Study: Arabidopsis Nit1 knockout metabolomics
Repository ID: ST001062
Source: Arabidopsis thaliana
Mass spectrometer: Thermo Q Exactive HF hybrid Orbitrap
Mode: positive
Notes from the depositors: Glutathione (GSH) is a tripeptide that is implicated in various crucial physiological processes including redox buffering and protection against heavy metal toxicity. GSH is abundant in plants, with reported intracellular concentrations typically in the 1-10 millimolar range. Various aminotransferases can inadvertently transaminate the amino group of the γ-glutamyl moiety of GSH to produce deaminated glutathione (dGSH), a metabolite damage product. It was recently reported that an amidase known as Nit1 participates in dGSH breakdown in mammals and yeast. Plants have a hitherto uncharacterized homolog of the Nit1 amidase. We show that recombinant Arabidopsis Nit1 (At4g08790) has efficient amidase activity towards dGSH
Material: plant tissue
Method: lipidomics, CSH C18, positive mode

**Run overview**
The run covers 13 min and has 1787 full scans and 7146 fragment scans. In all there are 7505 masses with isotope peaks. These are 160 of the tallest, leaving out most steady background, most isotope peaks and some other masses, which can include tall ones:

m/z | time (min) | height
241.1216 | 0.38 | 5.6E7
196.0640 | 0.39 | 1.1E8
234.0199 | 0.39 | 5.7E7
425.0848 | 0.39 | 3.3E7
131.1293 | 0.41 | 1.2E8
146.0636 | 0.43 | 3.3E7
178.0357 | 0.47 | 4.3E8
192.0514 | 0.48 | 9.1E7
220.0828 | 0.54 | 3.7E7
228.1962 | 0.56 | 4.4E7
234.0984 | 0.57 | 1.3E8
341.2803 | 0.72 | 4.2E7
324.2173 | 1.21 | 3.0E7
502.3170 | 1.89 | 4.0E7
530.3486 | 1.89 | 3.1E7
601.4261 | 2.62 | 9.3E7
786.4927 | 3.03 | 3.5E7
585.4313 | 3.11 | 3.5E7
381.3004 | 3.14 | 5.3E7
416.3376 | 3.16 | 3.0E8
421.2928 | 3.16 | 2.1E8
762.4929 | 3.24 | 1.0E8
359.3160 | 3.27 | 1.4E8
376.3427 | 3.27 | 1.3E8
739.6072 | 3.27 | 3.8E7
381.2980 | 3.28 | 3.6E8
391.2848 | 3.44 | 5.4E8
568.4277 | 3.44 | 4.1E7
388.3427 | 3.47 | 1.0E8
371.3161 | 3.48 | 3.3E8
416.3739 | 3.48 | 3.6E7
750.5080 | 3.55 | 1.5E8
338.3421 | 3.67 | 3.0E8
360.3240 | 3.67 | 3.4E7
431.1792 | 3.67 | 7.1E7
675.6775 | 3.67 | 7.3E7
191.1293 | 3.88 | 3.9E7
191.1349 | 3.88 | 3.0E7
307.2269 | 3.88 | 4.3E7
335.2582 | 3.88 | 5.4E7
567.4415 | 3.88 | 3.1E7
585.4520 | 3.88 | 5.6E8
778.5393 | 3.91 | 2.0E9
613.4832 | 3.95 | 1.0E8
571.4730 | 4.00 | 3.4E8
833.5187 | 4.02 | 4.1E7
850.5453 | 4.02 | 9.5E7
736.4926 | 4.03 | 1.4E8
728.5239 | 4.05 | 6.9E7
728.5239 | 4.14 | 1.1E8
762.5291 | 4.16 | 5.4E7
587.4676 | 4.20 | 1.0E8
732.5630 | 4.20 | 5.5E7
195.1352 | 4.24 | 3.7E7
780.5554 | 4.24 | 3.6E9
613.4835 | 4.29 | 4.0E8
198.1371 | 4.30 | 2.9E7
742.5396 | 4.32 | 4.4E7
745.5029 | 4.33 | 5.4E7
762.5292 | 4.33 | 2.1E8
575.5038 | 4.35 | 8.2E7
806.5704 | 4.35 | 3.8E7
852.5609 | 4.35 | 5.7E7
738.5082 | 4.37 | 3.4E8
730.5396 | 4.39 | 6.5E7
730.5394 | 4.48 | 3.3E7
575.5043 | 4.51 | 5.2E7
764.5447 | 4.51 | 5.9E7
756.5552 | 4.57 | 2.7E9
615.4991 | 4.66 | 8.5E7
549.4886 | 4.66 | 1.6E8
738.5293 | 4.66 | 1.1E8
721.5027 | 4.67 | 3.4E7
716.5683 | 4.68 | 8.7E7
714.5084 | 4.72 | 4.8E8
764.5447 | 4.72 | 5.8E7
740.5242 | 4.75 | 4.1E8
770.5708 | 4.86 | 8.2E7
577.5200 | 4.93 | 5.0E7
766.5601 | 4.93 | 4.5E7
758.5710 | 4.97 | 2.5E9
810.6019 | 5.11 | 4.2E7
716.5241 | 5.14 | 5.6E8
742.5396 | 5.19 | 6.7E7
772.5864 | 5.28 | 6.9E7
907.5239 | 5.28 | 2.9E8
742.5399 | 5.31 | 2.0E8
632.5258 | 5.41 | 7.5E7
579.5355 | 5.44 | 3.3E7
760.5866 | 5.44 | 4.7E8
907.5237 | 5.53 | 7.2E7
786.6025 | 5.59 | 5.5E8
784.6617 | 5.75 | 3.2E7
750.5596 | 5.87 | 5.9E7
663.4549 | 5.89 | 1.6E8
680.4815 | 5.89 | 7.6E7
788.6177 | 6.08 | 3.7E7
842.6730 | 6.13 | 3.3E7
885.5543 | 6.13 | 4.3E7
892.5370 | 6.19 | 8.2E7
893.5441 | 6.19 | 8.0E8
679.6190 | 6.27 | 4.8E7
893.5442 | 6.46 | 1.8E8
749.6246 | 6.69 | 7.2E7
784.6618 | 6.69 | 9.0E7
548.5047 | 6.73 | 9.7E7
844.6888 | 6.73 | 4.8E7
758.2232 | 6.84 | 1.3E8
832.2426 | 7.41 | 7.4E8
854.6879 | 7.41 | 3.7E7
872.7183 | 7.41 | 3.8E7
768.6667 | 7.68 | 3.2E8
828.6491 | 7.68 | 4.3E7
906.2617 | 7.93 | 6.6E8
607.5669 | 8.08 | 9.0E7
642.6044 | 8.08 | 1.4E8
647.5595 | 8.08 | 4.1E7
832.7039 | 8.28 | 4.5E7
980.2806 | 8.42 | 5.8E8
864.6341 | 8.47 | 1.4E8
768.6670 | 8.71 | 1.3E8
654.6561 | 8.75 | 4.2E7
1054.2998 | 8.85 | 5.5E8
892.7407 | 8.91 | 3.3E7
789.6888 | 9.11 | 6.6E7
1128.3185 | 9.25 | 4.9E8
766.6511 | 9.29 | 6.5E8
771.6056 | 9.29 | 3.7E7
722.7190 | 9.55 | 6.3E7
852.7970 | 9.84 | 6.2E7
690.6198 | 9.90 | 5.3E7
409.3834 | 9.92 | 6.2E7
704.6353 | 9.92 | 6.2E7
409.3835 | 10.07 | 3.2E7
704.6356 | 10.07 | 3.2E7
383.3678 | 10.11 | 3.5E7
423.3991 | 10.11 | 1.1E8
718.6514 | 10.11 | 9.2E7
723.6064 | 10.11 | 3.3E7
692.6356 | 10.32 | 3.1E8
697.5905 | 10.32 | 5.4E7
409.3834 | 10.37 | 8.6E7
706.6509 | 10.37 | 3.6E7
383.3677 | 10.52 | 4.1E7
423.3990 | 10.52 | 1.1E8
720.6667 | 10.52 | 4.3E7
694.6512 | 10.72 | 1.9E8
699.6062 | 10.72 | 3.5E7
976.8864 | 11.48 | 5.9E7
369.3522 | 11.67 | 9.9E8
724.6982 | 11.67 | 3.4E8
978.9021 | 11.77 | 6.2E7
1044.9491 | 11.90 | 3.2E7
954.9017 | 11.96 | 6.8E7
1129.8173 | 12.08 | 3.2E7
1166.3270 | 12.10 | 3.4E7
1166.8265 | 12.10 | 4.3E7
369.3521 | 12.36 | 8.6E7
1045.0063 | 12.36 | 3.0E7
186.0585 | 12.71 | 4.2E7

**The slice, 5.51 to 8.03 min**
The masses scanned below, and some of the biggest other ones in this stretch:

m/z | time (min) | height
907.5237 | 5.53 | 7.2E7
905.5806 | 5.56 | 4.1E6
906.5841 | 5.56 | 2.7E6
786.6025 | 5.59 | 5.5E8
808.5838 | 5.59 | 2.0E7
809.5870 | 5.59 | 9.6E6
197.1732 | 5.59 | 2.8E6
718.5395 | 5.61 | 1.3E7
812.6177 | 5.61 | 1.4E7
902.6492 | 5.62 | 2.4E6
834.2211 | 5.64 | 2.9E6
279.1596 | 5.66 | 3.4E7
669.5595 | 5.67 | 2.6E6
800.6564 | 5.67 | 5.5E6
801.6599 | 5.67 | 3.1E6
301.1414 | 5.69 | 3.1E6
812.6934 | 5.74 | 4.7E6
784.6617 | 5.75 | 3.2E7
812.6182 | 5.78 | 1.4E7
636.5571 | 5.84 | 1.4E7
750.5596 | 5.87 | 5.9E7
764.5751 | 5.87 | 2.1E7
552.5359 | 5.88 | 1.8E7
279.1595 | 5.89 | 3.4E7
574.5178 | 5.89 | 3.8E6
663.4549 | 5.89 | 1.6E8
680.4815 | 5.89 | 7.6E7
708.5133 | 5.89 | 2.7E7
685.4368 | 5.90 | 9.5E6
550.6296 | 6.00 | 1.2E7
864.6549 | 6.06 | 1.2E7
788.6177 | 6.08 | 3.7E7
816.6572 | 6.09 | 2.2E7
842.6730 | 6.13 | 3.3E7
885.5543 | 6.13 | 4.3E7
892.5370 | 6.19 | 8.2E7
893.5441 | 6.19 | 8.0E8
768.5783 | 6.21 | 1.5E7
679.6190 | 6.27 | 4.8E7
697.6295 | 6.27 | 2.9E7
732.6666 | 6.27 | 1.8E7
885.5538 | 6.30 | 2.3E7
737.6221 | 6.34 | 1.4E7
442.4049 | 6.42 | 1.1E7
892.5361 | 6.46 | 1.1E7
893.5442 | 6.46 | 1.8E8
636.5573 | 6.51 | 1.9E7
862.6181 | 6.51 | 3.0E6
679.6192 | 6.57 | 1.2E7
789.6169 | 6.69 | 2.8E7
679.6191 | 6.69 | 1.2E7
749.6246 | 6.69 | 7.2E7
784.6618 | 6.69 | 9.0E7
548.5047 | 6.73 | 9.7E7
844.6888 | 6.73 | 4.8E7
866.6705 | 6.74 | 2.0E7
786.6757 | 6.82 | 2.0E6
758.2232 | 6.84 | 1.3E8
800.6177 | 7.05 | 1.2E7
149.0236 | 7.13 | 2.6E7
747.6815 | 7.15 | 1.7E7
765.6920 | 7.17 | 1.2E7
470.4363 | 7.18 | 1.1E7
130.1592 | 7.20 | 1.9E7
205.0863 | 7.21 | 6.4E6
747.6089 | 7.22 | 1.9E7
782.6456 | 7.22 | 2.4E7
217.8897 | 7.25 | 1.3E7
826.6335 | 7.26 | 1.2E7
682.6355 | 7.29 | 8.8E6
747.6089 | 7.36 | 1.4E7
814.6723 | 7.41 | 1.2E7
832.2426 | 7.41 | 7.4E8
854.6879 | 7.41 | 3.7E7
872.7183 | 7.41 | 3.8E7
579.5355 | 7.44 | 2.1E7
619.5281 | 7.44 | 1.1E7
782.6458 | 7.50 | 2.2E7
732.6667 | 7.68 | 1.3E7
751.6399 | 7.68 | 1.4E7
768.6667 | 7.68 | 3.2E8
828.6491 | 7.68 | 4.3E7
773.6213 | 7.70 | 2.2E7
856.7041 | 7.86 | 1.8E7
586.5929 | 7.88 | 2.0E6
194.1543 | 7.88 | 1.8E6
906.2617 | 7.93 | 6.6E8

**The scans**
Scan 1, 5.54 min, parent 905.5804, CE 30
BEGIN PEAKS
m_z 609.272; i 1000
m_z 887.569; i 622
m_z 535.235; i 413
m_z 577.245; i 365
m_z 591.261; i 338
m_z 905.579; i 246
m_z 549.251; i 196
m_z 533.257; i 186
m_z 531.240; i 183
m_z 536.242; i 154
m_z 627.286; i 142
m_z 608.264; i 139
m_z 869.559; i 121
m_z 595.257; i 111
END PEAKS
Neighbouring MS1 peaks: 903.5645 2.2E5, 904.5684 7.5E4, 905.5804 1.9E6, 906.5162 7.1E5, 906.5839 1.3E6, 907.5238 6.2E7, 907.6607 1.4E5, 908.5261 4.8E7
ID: Tentative composition C55H77N4O7+.
Fragment ions: 905.579 precursor | 887.569 C55H75N4O6+ (H2O lost) | 869.559 C55H73N4O5+ (2 H2O lost) | 609.272 C35H37N4O6+ | 608.264 C37H38NO7+ | 595.257 C34H35N4O6+ | 591.261 C35H35N4O5+ | 577.245 C34H33N4O5+ | 549.251 C33H33N4O4+ | 536.242 C32H32N4O4+• | 535.235 C32H31N4O4+ | 533.257 C35H35NO4+•

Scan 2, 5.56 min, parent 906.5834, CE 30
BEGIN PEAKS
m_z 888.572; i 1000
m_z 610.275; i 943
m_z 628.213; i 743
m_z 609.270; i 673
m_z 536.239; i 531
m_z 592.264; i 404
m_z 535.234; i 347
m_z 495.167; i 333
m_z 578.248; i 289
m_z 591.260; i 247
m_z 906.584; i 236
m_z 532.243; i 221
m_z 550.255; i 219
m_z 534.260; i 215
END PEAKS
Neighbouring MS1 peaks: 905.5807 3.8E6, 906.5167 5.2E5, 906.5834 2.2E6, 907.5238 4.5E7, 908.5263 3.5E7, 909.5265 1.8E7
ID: Neutral losses: H2O to 888.572. No confident formula. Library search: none.

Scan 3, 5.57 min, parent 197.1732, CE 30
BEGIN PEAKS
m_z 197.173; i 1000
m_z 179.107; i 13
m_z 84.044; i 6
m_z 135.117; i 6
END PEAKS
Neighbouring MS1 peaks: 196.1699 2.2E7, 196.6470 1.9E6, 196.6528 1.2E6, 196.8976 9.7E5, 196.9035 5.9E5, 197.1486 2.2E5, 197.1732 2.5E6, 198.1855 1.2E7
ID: Composition C12H22NO+; not identified further. The selected precursor is its M+1 isotope peak.

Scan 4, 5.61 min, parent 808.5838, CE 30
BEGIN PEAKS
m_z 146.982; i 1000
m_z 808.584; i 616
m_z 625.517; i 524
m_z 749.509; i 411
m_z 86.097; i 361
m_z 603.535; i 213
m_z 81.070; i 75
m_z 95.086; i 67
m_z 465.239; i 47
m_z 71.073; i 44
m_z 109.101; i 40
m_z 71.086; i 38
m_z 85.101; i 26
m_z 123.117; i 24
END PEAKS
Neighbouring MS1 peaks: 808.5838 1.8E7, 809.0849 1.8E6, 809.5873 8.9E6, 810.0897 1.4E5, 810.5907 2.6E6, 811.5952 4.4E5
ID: C44H84NNaO8P+; most likely C44H84NO8P as [M+Na]+. No structure assigned.
Fragment ions: 808.584 precursor | 749.509 C41H75NaO8P+ (C3H9N lost) | 603.535 C39H71O4+ | 465.239 C23H39NaO6P+ | 146.982 C2H5NaO4P+ | 109.101 C8H13+ | 95.086 C7H11+ | 86.097 C5H12N+ | 81.070 C6H9+

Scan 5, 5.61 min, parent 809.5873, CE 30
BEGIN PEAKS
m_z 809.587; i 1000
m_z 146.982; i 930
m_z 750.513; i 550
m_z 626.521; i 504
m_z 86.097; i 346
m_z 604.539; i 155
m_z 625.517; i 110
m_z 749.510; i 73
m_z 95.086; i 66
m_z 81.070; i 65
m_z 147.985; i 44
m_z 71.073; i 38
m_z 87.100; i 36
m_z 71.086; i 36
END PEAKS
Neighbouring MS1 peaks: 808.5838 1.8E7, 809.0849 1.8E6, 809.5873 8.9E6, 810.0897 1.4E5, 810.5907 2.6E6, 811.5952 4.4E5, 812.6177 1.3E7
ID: Tentatively the lipid PC 36:2 (C44H84NO8P, [M+Na]+). The selected precursor is its M+1 isotope peak.

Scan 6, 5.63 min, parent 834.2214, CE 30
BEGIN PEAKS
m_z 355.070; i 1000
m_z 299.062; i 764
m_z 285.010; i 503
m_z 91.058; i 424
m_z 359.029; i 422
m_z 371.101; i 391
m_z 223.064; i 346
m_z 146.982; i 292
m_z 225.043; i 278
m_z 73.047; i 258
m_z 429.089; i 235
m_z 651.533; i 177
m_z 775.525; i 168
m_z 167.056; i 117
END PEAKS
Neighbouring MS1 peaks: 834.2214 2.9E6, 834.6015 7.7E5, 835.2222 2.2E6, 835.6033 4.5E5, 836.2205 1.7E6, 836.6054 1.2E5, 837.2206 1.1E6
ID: Likely siloxane background ion.

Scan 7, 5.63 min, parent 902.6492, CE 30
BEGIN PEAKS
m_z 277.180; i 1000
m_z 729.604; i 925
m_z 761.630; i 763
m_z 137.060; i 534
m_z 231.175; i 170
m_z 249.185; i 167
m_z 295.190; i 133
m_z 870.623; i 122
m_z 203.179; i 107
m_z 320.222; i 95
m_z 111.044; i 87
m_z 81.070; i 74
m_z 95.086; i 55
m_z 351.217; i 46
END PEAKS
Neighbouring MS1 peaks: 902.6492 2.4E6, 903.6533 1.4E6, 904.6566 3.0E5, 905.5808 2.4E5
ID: Neutral losses: CH4O to 870.623, C2H8NO4P to 761.630. Small ions: 137.060 C8H9O2+, 111.044 C6H7O2+, 95.086 C7H11+, 81.070 C6H9+. No confident formula. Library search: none.

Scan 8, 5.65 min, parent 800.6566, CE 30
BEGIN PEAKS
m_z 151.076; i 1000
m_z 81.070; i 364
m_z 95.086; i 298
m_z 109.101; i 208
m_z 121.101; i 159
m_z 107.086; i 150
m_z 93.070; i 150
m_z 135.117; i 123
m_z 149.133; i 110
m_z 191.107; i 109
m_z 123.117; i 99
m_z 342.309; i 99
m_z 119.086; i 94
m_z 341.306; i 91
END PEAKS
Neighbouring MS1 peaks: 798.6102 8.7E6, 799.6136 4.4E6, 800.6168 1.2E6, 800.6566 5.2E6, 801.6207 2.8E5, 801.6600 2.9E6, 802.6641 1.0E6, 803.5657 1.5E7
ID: Small ions: 151.076 C9H11O2+, 149.133 C11H17+, 135.117 C10H15+, 123.117 C9H15+, 119.086 C9H11+, 109.101 C8H13+, 107.086 C8H11+, 95.086 C7H11+, 93.070 C7H9+, 81.070 C6H9+. No confident formula. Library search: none.

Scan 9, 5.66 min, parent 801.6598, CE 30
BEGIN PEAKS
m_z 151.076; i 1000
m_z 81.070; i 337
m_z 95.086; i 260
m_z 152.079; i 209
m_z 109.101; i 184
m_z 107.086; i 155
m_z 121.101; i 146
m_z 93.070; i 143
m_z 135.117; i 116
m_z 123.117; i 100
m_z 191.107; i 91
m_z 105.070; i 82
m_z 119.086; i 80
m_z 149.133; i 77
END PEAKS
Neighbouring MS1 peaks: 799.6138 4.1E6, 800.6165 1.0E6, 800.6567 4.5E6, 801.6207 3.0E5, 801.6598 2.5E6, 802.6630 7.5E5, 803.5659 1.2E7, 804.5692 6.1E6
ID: Small ions: 151.076 C9H11O2+, 149.133 C11H17+, 135.117 C10H15+, 123.117 C9H15+, 119.086 C9H11+, 109.101 C8H13+, 107.086 C8H11+, 105.070 C8H9+, 95.086 C7H11+, 93.070 C7H9+, 81.070 C6H9+. No confident formula. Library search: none.

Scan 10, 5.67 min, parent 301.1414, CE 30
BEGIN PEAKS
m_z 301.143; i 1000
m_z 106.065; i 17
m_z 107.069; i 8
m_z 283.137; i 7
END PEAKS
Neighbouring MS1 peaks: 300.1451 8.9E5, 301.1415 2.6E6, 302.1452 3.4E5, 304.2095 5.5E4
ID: Composition C16H22NaO4+; not identified further. This ion alone may not settle the call.

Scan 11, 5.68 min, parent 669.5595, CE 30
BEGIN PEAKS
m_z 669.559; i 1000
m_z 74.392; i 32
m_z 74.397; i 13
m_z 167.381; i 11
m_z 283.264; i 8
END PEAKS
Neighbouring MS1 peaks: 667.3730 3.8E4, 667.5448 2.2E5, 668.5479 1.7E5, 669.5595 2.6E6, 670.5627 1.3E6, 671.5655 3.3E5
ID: Composition C45H74NaO2+; not identified further. This ion alone may not settle the call.

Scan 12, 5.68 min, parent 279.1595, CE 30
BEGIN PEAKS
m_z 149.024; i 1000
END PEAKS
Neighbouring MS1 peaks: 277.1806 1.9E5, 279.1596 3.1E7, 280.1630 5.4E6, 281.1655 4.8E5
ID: Tentatively Dibutyl phthalate, CCCCOC(=O)c1ccccc1C(=O)OCCCC or a related isomer (C16H22O4, [M+H]+). Likely class: Benzene and substituted derivatives.
Possible structures for C16H22O4 [M+H]+ (probability): Dibutyl phthalate, CCCCOC(=O)c1ccccc1C(=O)OCCCC (48%) | Diisobutyl phthalate, CC(C)COC(=O)c1ccccc1C(=O)OCC(C)C (7%) | Octyl hydrogen phthalate, CCCCCCCCOC(=O)c1ccccc1C(=O)O (5%) | none of these (40%)
Fragment ions: 149.024 C8H5O3+

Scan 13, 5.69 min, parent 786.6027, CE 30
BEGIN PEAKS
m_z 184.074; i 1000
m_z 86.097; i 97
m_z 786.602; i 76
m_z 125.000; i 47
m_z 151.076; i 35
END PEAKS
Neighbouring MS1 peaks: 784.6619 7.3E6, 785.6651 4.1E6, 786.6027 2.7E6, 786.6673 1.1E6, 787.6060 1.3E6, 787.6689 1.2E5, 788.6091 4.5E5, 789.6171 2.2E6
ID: Appears at about the same time as scan 4, and the two masses fit one molecule, C44H84NO8P, as [M+Na]+ there and [M+H]+ here. phosphatidylcholine; PC 36:2; C44H84NO8P; [M+H]+.
Fragment ions: 786.602 precursor | 184.074 C5H15NO4P+ | 125.000 C2H6O4P+ | 86.097 C5H12N+

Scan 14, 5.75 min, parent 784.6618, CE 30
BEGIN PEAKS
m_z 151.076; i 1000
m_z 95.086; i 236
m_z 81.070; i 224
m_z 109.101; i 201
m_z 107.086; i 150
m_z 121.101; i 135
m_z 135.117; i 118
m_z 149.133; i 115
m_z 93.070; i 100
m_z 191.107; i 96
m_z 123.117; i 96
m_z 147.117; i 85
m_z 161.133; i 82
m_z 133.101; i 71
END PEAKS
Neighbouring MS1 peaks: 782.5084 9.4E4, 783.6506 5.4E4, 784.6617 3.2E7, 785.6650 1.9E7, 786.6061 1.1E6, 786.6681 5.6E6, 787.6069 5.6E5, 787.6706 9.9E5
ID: Tentative composition C53H86NO3+.
Fragment ions: 191.107 C12H15O2+ | 161.133 C12H17+ | 151.076 C9H11O2+ | 149.133 C11H17+ | 147.117 C11H15+ | 135.117 C10H15+ | 133.101 C10H13+ | 123.117 C9H15+ | 109.101 C8H13+ | 107.086 C8H11+ | 95.086 C7H11+ | 93.070 C7H9+ | 81.070 C6H9+

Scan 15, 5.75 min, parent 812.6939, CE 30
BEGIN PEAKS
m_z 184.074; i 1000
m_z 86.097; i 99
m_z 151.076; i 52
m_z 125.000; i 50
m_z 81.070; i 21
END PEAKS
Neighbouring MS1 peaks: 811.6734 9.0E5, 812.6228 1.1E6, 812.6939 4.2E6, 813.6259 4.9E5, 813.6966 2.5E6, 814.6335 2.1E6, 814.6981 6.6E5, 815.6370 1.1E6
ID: Small ions: 151.076 C9H11O2+, 86.097 C5H12N+. No confident formula. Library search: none.

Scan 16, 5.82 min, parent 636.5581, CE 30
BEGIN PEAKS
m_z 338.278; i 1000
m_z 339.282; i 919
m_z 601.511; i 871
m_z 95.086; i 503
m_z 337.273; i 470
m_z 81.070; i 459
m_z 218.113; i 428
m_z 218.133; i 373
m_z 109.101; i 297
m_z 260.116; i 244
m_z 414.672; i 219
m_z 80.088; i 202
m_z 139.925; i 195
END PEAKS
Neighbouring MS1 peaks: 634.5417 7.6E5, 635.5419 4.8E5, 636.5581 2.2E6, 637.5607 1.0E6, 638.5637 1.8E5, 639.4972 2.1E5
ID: Small ions: 95.086 C7H11+, 81.070 C6H9+. No confident formula. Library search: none.

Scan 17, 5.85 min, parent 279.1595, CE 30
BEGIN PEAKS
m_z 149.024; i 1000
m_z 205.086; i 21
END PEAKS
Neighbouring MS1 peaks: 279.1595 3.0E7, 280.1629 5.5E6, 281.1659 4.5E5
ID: Tentatively Dibutyl phthalate, CCCCOC(=O)c1ccccc1C(=O)OCCCC or a related isomer (C16H22O4, [M+H]+). Likely class: Benzene and substituted derivatives.
Possible structures for C16H22O4 [M+H]+ (probability): Dibutyl phthalate, CCCCOC(=O)c1ccccc1C(=O)OCCCC (48%) | Diisobutyl phthalate, CC(C)COC(=O)c1ccccc1C(=O)OCC(C)C (7%) | Octyl hydrogen phthalate, CCCCCCCCOC(=O)c1ccccc1C(=O)O (6%) | Butyl isobutyl phthalate, CCCCOC(=O)c1ccccc1C(=O)OCC(C)C (3%) | none of these (36%)
Fragment ions: 149.024 C8H5O3+

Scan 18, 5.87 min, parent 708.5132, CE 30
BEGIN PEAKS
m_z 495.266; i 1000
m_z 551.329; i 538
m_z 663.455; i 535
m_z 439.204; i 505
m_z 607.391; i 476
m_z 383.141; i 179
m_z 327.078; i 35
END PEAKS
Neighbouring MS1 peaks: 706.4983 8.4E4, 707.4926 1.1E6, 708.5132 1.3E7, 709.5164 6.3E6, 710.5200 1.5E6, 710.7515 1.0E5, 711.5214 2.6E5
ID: Neutral losses: C2H7N to 663.455. Ranked ion formulas (unconfirmed): C44H71NO4P+ 0.20. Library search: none.

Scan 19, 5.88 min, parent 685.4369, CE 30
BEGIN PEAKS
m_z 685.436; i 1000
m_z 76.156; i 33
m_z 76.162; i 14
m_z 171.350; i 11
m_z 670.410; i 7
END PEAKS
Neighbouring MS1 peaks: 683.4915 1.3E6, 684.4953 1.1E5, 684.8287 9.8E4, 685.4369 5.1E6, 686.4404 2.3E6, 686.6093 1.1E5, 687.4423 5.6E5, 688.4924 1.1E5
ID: Composition C42H63NaO4P+; not identified further. This ion alone may not settle the call.

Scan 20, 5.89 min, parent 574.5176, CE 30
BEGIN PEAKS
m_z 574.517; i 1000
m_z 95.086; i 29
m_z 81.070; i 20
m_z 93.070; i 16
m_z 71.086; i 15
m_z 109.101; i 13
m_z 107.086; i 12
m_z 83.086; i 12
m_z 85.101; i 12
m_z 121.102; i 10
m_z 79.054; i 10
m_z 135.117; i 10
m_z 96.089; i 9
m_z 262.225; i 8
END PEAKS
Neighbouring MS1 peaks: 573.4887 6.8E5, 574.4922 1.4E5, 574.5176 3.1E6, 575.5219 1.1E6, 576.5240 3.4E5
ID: Tentatively the lipid Cer 35:1;O2 (C35H69NO3, [M+Na]+). This ion alone may not settle the call.
Fragment ions: 574.517 precursor | 135.117 C10H15+ | 109.101 C8H13+ | 107.086 C8H11+ | 95.086 C7H11+ | 93.070 C7H9+ | 85.101 C6H13+ | 83.086 C6H11+ | 81.070 C6H9+ | 79.054 C6H7+ | 71.086 C5H11+

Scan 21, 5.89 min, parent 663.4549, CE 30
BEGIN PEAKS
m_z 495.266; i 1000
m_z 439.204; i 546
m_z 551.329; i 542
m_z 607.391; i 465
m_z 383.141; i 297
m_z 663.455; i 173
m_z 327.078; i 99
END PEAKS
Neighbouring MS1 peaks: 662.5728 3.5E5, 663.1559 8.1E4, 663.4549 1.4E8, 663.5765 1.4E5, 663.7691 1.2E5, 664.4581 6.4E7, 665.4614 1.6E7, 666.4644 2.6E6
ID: Comes out with scan 19, and together they fit one molecule, C42H63O4P, as [M+Na]+ there and [M+H]+ here. Level 2: Tris(2,4-di-tert-butylphenyl)phosphate | C42H63O4P | [M+H]+ | CC(C)(C)c1ccc(OP(=O)(Oc2ccc(C(C)(C)C)cc2C(C)(C)C)Oc2ccc(C(C)(C)C)cc2C(C)(C)C)c(C(C)(C)C)c1.
Fragment ions: 663.455 precursor | 607.391 C38H56O4P+ (C4H8 lost) | 551.329 C34H48O4P+ | 495.266 C30H40O4P+ | 439.204 C26H32O4P+ | 383.141 C22H24O4P+

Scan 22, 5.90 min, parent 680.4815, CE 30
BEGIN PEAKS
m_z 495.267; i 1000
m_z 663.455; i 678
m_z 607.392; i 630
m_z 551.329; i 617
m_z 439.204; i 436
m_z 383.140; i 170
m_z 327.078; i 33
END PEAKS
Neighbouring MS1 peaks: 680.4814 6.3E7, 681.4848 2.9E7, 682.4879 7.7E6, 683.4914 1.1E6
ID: Comes out with scan 21, and together they fit one molecule, C42H63O4P, as [M+H]+ there and [M+NH4]+ here. [M+NH4]+ of C42H63O4P, probably Tris(2,4-di-tert-butylphenyl)phosphate, CC(C)(C)c1ccc(OP(=O)(Oc2ccc(C(C)(C)C)cc2C(C)(C)C)Oc2ccc(C(C)(C)C)cc2C(C)(C)C)c(C(C)(C)C)c1. Likely class: Organic phosphoric acids and derivatives.
Possible structures for C42H63O4P [M+NH4]+ (probability): Tris(2,4-di-tert-butylphenyl)phosphate, CC(C)(C)c1ccc(OP(=O)(Oc2ccc(C(C)(C)C)cc2C(C)(C)C)Oc2ccc(C(C)(C)C)cc2C(C)(C)C)c(C(C)(C)C)c1 (72%) | tris(3,5-ditert-butylphenyl) phosphate, CC(C)(C)c1cc(OP(=O)(Oc2cc(C(C)(C)C)cc(C(C)(C)C)c2)Oc2cc(C(C)(C)C)cc(C(C)(C)C)c2)cc(C(C)(C)C)c1 (4%) | none of these (24%)
Fragment ions: 663.455 C42H64O4P+ (NH3 lost) | 607.392 C38H56O4P+ (C4H11N lost) | 551.329 C34H48O4P+ | 495.267 C30H40O4P+ | 439.204 C26H32O4P+ | 383.140 C22H24O4P+

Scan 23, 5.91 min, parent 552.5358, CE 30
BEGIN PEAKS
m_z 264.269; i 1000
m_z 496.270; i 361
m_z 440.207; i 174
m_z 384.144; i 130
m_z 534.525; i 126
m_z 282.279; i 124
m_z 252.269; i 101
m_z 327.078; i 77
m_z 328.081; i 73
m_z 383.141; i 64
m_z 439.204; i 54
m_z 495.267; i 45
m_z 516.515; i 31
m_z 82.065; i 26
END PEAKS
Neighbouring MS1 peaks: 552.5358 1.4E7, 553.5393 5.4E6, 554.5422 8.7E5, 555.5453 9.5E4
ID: Elutes with scan 20, and together they fit one molecule, C35H69NO3, as [M+Na]+ there and [M+H]+ here. ceramide; Cer 18:1;O2/17:0; C35H69NO3; [M+H]+.
Fragment ions: 534.525 C35H68NO2+ (H2O lost) | 282.279 C18H36NO+ | 264.269 C18H34N+ | 252.269 C17H34N+

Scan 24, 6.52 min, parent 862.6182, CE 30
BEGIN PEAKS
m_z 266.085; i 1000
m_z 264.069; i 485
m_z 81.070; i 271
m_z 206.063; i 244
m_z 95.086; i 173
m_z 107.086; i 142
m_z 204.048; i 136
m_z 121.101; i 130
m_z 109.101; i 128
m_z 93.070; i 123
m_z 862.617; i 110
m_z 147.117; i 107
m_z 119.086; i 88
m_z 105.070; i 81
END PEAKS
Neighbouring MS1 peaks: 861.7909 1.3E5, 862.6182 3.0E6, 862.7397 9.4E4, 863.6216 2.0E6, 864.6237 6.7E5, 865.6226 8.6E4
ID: Small ions: 147.117 C11H15+, 119.086 C9H11+, 109.101 C8H13+, 107.086 C8H11+, 105.070 C8H9+, 95.086 C7H11+, 93.070 C7H9+, 81.070 C6H9+. No confident formula. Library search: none.

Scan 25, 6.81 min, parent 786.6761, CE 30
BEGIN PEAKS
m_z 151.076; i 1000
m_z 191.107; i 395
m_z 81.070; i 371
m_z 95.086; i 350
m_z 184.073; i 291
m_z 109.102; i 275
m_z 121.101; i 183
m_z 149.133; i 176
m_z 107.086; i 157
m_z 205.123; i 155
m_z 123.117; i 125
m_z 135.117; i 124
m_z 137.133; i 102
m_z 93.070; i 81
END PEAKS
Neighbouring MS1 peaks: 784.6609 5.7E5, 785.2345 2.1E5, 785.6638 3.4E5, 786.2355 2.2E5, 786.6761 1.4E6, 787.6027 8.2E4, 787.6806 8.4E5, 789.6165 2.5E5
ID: Small ions: 151.076 C9H11O2+, 149.133 C11H17+, 137.133 C10H17+, 135.117 C10H15+, 123.117 C9H15+, 109.102 C8H13+, 107.086 C8H11+, 95.086 C7H11+, 93.070 C7H9+, 81.070 C6H9+. No confident formula. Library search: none.

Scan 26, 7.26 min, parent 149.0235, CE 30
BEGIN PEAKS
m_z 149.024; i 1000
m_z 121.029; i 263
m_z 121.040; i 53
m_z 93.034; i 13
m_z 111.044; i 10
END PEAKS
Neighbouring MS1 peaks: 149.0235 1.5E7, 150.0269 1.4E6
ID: Composition C8H5O3+; not identified further.
Fragment ions: 149.024 precursor | 121.029 C7H5O2+ (CO lost) | 93.034 C6H5O+ (C2O2 lost)

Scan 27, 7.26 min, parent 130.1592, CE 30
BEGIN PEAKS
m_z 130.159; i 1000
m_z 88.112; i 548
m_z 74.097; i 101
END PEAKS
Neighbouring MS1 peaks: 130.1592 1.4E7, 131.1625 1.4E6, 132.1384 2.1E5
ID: Composition C8H20N+; not identified further. Likely class: Organonitrogen compounds.
Fragment ions: 130.159 precursor | 88.112 C5H14N+ (C3H6 lost) | 74.097 C4H12N+ (C4H8 lost)

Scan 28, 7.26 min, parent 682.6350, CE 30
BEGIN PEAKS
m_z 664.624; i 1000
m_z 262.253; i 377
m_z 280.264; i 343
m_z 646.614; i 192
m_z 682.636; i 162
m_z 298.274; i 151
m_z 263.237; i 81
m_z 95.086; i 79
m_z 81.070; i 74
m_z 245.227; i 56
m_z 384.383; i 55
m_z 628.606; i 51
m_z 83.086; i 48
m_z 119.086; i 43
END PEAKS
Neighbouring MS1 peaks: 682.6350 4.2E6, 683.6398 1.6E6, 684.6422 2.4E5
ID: C42H84NO5+; most likely C42H83NO5 as [M+H]+. No structure assigned.
Fragment ions: 682.636 precursor | 664.624 C42H82NO4+ (H2O lost) | 646.614 C42H80NO3+ (2 H2O lost) | 384.383 C24H50NO2+ | 298.274 C18H36NO2+ | 280.264 C18H34NO+ | 263.237 C18H31O+ | 262.253 C18H32N+ | 245.227 C18H29+ | 119.086 C9H11+ | 95.086 C7H11+ | 83.086 C6H11+ | 81.070 C6H9+

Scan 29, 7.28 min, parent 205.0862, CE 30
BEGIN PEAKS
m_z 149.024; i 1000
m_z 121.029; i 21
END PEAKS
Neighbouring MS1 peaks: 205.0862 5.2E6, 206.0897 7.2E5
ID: Composition C12H13O3+; not identified further. Possibly formed in the source.
Fragment ions: 149.024 C8H5O3+ (C4H8 lost)

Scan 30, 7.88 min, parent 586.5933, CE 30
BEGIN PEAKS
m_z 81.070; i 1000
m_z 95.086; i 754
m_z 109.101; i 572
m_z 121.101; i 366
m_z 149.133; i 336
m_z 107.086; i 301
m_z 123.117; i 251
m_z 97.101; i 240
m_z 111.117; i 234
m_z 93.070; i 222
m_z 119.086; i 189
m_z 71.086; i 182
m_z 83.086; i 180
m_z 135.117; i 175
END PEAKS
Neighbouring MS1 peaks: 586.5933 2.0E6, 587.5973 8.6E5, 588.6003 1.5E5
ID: Tentative composition C40H76NO+.
Fragment ions: 149.133 C11H17+ | 135.117 C10H15+ | 123.117 C9H15+ | 119.086 C9H11+ | 111.117 C8H15+ | 109.101 C8H13+ | 107.086 C8H11+ | 97.101 C7H13+ | 95.086 C7H11+ | 93.070 C7H9+ | 83.086 C6H11+ | 81.070 C6H9+ | 71.086 C5H11+

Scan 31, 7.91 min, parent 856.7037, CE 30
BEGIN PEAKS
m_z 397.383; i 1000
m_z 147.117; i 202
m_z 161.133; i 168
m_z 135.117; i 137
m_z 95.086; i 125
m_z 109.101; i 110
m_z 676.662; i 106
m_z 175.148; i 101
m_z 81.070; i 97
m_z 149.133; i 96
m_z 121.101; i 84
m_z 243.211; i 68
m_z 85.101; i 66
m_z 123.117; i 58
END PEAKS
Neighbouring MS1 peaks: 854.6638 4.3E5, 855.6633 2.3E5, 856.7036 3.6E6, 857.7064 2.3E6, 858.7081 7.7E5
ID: Tentatively CCCCCCC=CCC=CCCCCCCC(=O)OCC1OC(OC2CCC3(C)C(=CCC4C3CCC3(C)C(C(C)CCC(CC)C(C)C)CCC43)C2)C(O)C(O)C1O or a related isomer (C53H90O7, [M+NH4]+).
Possible structures for C53H90O7 [M+NH4]+ (probability): CCCCCCC=CCC=CCCCCCCC(=O)OCC1OC(OC2CCC3(C)C(=CCC4C3CCC3(C)C(C(C)CCC(CC)C(C)C)CCC43)C2)C(O)C(O)C1O (21%) | CCCCCC=CCC=CCCCCCCCC(=O)OC1C(O)C(CO)OC(OC2CCC3(C)C(=CCC4C3CCC3(C)C(C(C)CCC(CC)C(C)C)CCC43)C2)C1O (5%) | none of these (74%)
Fragment ions: 676.662 C44H86NO3+ | 397.383 C29H49+ | 243.211 C18H27+ | 175.148 C13H19+ | 161.133 C12H17+ | 149.133 C11H17+ | 147.117 C11H15+ | 135.117 C10H15+ | 123.117 C9H15+ | 109.101 C8H13+ | 95.086 C7H11+ | 85.101 C6H13+ | 81.070 C6H9+

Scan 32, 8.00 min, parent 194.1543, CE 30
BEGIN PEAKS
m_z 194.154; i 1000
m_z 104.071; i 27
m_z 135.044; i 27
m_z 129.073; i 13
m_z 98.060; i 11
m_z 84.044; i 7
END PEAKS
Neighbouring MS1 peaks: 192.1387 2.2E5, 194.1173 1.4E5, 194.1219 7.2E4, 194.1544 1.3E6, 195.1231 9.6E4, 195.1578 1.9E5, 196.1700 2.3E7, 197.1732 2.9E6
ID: Tentative composition C12H20NO+. This spectrum alone may not be enough to confirm it.

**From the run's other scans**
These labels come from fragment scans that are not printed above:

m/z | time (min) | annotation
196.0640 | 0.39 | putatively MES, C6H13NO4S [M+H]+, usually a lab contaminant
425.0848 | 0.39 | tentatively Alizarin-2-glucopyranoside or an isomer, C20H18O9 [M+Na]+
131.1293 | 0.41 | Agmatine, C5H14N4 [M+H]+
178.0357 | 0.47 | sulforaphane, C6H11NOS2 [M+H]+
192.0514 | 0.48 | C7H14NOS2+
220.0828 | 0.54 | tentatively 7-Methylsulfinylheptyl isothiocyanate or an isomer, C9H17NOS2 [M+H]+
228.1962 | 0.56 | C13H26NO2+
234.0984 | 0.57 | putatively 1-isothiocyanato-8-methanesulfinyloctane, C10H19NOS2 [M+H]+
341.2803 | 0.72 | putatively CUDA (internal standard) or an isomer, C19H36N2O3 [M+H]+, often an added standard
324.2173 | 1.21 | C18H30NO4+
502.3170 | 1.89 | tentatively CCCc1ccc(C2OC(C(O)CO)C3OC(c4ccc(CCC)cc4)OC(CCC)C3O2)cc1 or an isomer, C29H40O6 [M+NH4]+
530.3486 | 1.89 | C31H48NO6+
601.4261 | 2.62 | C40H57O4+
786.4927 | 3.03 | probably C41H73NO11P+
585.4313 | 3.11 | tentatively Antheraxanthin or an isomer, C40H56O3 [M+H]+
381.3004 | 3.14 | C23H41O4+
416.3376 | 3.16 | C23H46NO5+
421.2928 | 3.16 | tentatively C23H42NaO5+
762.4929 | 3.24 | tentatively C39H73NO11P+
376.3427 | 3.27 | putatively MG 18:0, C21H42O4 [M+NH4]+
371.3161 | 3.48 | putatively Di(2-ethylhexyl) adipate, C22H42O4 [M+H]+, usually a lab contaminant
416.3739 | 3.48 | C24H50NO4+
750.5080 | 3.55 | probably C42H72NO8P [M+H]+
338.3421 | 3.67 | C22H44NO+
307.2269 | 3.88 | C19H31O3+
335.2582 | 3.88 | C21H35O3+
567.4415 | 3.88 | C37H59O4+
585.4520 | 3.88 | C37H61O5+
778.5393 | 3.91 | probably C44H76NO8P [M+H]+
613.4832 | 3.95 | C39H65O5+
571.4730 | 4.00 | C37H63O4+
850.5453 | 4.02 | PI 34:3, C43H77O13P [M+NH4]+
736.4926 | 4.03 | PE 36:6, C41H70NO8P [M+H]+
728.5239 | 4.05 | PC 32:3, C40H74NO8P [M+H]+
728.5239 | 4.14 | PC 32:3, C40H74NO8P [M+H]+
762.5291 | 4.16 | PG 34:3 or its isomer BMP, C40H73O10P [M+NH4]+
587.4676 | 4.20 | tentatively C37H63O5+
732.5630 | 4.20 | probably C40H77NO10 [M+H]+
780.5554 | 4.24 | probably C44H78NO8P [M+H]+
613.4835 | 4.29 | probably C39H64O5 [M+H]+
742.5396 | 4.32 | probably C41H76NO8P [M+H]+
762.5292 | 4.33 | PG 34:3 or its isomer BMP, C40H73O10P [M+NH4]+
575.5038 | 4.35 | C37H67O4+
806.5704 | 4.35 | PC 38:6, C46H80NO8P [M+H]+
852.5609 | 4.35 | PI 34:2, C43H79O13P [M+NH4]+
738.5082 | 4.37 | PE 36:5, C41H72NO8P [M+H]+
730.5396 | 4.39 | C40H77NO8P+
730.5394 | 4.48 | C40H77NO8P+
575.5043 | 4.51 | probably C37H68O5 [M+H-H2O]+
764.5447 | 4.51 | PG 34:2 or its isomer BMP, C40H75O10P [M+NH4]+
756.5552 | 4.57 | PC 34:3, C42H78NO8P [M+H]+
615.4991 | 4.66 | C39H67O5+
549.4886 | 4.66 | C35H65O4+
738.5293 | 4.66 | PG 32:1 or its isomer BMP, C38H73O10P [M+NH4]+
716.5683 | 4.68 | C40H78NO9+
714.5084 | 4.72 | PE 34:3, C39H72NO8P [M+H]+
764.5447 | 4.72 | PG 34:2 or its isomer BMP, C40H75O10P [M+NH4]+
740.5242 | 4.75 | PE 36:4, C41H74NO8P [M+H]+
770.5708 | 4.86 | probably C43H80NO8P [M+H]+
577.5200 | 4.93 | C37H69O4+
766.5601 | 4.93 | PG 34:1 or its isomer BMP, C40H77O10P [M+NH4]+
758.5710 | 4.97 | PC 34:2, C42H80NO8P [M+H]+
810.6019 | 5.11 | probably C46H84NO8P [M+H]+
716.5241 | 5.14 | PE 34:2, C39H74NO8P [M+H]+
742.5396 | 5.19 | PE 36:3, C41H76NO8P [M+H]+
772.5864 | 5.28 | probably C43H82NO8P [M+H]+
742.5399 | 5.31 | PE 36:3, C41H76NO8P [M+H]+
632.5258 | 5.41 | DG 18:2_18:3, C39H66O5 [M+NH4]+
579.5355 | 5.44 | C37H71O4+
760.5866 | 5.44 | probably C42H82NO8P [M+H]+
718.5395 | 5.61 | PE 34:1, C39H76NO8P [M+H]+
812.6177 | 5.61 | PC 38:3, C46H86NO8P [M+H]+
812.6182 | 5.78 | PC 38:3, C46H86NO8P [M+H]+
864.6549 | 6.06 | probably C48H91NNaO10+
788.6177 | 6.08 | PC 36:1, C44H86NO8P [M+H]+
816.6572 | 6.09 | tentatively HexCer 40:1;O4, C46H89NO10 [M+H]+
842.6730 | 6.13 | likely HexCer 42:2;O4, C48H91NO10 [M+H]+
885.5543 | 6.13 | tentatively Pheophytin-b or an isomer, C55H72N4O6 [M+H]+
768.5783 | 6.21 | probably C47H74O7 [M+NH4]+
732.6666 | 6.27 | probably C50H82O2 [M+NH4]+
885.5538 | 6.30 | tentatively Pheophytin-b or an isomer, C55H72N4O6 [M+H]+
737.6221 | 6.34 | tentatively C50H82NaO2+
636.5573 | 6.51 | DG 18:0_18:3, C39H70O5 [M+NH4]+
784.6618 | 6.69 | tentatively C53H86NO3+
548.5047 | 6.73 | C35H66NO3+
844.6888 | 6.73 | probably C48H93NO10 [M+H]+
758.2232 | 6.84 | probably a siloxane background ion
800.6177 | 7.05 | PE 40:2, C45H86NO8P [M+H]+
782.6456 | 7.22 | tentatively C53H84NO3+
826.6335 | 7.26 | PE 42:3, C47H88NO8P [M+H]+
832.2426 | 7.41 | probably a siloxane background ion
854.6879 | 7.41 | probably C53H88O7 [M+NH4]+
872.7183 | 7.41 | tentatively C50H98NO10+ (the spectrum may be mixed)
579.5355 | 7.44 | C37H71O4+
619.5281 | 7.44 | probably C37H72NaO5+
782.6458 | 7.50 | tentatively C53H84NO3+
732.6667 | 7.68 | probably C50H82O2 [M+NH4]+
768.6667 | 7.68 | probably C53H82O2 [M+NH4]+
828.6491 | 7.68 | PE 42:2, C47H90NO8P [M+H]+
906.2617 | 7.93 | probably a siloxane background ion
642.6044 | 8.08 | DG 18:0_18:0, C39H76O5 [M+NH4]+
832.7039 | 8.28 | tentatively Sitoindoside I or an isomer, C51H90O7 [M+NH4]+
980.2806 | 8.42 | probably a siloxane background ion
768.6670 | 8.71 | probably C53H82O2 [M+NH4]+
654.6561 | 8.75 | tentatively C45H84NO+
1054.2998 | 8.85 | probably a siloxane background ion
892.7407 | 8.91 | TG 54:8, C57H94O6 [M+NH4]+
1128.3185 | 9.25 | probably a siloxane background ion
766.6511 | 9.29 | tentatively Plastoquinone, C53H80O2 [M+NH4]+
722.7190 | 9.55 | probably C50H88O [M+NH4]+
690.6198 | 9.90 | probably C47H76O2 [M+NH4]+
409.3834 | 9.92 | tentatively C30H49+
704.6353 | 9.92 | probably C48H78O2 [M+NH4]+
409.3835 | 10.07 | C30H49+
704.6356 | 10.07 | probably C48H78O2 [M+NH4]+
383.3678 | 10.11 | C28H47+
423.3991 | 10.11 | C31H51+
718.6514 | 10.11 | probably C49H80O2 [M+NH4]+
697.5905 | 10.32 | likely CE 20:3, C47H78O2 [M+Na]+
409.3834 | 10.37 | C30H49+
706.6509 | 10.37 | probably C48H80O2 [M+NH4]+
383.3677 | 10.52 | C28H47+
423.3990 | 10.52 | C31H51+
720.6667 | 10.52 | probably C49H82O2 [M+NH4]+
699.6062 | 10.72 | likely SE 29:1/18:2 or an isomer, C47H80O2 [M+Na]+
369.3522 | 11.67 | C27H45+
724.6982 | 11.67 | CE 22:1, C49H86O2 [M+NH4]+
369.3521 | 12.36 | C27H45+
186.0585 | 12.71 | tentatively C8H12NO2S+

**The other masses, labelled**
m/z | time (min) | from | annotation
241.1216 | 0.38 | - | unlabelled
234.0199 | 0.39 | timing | probably [M+K]+ of the molecule that gives 196.0640 (putatively MES), usually a lab contaminant
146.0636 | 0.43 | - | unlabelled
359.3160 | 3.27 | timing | probably [M+H]+ of the molecule that gives 376.3427 (putatively MG 18:0)
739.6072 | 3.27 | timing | probably [2M+Na]+ of the molecule that gives 376.3427 (putatively MG 18:0)
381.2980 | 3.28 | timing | probably [M+Na]+ of the molecule that gives 376.3427 (putatively MG 18:0)
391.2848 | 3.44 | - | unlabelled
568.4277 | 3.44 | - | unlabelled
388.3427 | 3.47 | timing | probably [M+NH4]+ of the molecule that gives 371.3161 (putatively Di(2-ethylhexyl) adipate), usually a lab contaminant
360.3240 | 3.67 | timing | probably [M+Na]+ of the molecule that gives 338.3421 (C22H43NO)
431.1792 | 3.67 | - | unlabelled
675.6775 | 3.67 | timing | probably [2M+H]+ of the molecule that gives 338.3421 (C22H43NO)
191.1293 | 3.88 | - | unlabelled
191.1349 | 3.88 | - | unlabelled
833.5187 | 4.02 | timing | probably [M+H]+ of the molecule that gives 850.5453 (PI 34:3)
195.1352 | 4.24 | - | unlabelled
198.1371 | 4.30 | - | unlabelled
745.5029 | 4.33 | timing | probably [M+H]+ of the molecule that gives 762.5292 (PG 34:3 or its isomer BMP)
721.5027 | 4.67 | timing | probably [M+H]+ of the molecule that gives 738.5293 (PG 32:1 or its isomer BMP)
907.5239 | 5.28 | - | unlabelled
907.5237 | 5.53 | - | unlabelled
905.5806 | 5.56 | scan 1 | tentatively C55H77N4O7+
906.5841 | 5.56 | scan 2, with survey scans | probably an isotope peak of 905.5806
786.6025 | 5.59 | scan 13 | PC 36:2, C44H84NO8P [M+H]+
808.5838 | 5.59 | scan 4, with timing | probably [M+Na]+ of the molecule that gives 786.6025 (PC 36:2)
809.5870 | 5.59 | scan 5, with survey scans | probably an isotope peak of 808.5838
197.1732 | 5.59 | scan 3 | perhaps an isotope peak of C12H22NO+
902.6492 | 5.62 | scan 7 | unlabelled
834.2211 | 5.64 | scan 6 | probably a siloxane background ion
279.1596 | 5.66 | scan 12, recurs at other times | tentatively Dibutyl phthalate or an isomer, C16H22O4 [M+H]+, usually a lab contaminant (perhaps background, or a peak's tail)
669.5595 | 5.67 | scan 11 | probably C45H74NaO2+
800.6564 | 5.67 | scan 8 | unlabelled
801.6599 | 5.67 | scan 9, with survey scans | probably an isotope peak of 800.6564
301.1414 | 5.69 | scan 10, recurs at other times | probably C16H22NaO4+ (perhaps background, or a peak's tail)
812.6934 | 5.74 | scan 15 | unlabelled
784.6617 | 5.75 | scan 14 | tentatively C53H86NO3+
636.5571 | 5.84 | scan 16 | unlabelled
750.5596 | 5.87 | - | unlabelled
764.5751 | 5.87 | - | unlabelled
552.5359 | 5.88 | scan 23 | Cer 18:1;O2/17:0, C35H69NO3 [M+H]+
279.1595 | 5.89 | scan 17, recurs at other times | tentatively Dibutyl phthalate or an isomer, C16H22O4 [M+H]+, usually a lab contaminant (perhaps background, or a peak's tail)
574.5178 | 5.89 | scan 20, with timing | probably [M+Na]+ of the molecule that gives 552.5359 (Cer 18:1;O2/17:0)
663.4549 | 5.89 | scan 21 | putatively Tris(2,4-di-tert-butylphenyl)phosphate, C42H63O4P [M+H]+, usually a lab contaminant
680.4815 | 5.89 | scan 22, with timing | probably [M+NH4]+ of the molecule that gives 663.4549 (putatively Tris(2,4-di-tert-butylphenyl)phosphate), usually a lab contaminant
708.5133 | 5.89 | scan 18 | unlabelled
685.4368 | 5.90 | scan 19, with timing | probably [M+Na]+ of the molecule that gives 663.4549 (putatively Tris(2,4-di-tert-butylphenyl)phosphate), usually a lab contaminant
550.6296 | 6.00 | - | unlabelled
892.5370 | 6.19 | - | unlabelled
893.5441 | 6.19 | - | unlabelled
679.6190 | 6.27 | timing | probably [M+H-2H2O]+ of the molecule that gives 732.6666 (C50H82O2)
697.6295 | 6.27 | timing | probably [M+H-H2O]+ of the molecule that gives 732.6666 (C50H82O2)
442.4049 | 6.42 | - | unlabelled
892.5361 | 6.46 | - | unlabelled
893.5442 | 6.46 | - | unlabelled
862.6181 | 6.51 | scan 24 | unlabelled
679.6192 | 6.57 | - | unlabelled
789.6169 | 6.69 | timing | probably [M+Na]+ of the molecule that gives 784.6618 (tentatively C53H82O3)
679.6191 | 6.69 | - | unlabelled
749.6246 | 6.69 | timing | probably [M+H-H2O]+ of the molecule that gives 784.6618 (tentatively C53H82O3)
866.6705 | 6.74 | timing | probably [M+Na]+ of the molecule that gives 844.6888 (C48H93NO10)
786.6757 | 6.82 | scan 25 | unlabelled
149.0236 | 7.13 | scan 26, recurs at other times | C8H5O3+ (perhaps background, or a peak's tail)
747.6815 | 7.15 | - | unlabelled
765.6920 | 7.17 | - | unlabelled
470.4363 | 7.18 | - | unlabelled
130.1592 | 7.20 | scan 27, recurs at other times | C8H20N+ (perhaps background, or a peak's tail)
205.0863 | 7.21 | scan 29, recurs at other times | C12H13O3+ (perhaps background, or a peak's tail)
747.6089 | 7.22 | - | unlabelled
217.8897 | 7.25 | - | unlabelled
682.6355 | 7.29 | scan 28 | probably C42H83NO5 [M+H]+
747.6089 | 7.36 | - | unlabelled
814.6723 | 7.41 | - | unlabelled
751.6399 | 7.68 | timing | probably [M+H]+ of the molecule that gives 768.6667 (C53H82O2)
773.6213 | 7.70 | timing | probably [M+Na]+ of the molecule that gives 768.6667 (C53H82O2)
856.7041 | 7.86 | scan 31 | tentatively CCCCCCC=CCC=CCCCCCCC(=O)OCC1OC(OC2CCC3(C)C(=CCC4C3CCC3(C)C(C(C)CCC(CC)C(C)C)CCC43)C2)C(O)C(O)C1O or an isomer, C53H90O7 [M+NH4]+
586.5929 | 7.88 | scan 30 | tentatively C40H76NO+
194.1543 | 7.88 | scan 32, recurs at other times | tentatively C12H20NO+ (perhaps background, or a peak's tail)
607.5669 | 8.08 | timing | probably [M+H-H2O]+ of the molecule that gives 642.6044 (DG 18:0_18:0)
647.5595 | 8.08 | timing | probably [M+Na]+ of the molecule that gives 642.6044 (DG 18:0_18:0)
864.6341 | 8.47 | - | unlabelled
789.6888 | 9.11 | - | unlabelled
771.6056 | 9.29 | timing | probably [M+Na]+ of the molecule that gives 766.6511 (tentatively Plastoquinone)
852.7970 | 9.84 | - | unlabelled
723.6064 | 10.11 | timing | probably [M+Na]+ of the molecule that gives 718.6514 (C49H80O2)
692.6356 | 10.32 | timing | probably [M+NH4]+ of the molecule that gives 697.5905 (likely CE 20:3)
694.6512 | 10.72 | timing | probably [M+NH4]+ of the molecule that gives 699.6062 (likely SE 29:1/18:2 or an isomer)
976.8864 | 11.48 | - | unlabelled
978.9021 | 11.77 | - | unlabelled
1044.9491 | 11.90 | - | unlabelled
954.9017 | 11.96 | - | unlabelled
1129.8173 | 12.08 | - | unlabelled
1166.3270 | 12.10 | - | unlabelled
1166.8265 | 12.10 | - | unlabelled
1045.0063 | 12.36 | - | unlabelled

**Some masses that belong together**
- At 0.39 min, 2 masses probably come from one molecule, putatively MES (C6H13NO4S), usually a lab contaminant: 196.0640 [M+H]+ and 234.0199 [M+K]+.
- At 3.27 min, 4 masses probably come from one molecule, putatively MG 18:0 (C21H42O4): 376.3427 [M+NH4]+, 359.3160 [M+H]+, 381.2980 [M+Na]+ and 739.6072 [2M+Na]+.
- At 3.48 min, 2 masses probably come from one molecule, putatively Di(2-ethylhexyl) adipate (C22H42O4), usually a lab contaminant: 371.3161 [M+H]+ and 388.3427 [M+NH4]+.
- At 3.67 min, 3 masses probably come from one molecule, C22H43NO: 338.3421 [M+H]+, 360.3240 [M+Na]+ and 675.6775 [2M+H]+.
- At 4.02 min, 2 masses probably come from one molecule, PI 34:3 (C43H77O13P): 850.5453 [M+NH4]+ and 833.5187 [M+H]+.
- At 4.33 min, 2 masses probably come from one molecule, PG 34:3 or its isomer BMP (C40H73O10P): 762.5292 [M+NH4]+ and 745.5029 [M+H]+.
- At 4.66 min, 2 masses probably come from one molecule, PG 32:1 or its isomer BMP (C38H73O10P): 738.5293 [M+NH4]+ and 721.5027 [M+H]+.
- At 5.59 min, 2 masses probably come from one molecule, PC 36:2 (C44H84NO8P): 786.6025 [M+H]+ and 808.5838 [M+Na]+.
- At 5.88 min, 2 masses probably come from one molecule, Cer 18:1;O2/17:0 (C35H69NO3): 552.5359 [M+H]+ and 574.5178 [M+Na]+.
- At 5.89 min, 3 masses probably come from one molecule, putatively Tris(2,4-di-tert-butylphenyl)phosphate (C42H63O4P), usually a lab contaminant: 663.4549 [M+H]+, 685.4368 [M+Na]+ and 680.4815 [M+NH4]+.
- At 6.27 min, 3 masses probably come from one molecule, C50H82O2: 732.6666 [M+NH4]+, 697.6295 [M+H-H2O]+ and 679.6190 [M+H-2H2O]+.
- At 6.69 min, 3 masses probably come from one molecule, C53H82O3: 784.6618 [M+NH4]+, 789.6169 [M+Na]+ and 749.6246 [M+H-H2O]+.
- At 6.73 min, 2 masses probably come from one molecule, C48H93NO10: 844.6888 [M+H]+ and 866.6705 [M+Na]+.
- At 7.68 min, 3 masses probably come from one molecule, C53H82O2: 768.6667 [M+NH4]+, 751.6399 [M+H]+ and 773.6213 [M+Na]+.
- At 8.08 min, 3 masses probably come from one molecule, DG 18:0_18:0 (C39H76O5): 642.6044 [M+NH4]+, 647.5595 [M+Na]+ and 607.5669 [M+H-H2O]+.
- At 9.29 min, 2 masses probably come from one molecule, tentatively Plastoquinone (C53H80O2): 766.6511 [M+NH4]+ and 771.6056 [M+Na]+.
- At 10.11 min, 2 masses probably come from one molecule, C49H80O2: 718.6514 [M+NH4]+ and 723.6064 [M+Na]+.
- At 10.32 min, 2 masses probably come from one molecule, likely CE 20:3 (C47H78O2): 697.5905 [M+Na]+ and 692.6356 [M+NH4]+.
- At 10.72 min, 2 masses probably come from one molecule, likely SE 29:1/18:2 or an isomer (C47H80O2): 699.6062 [M+Na]+ and 694.6512 [M+NH4]+.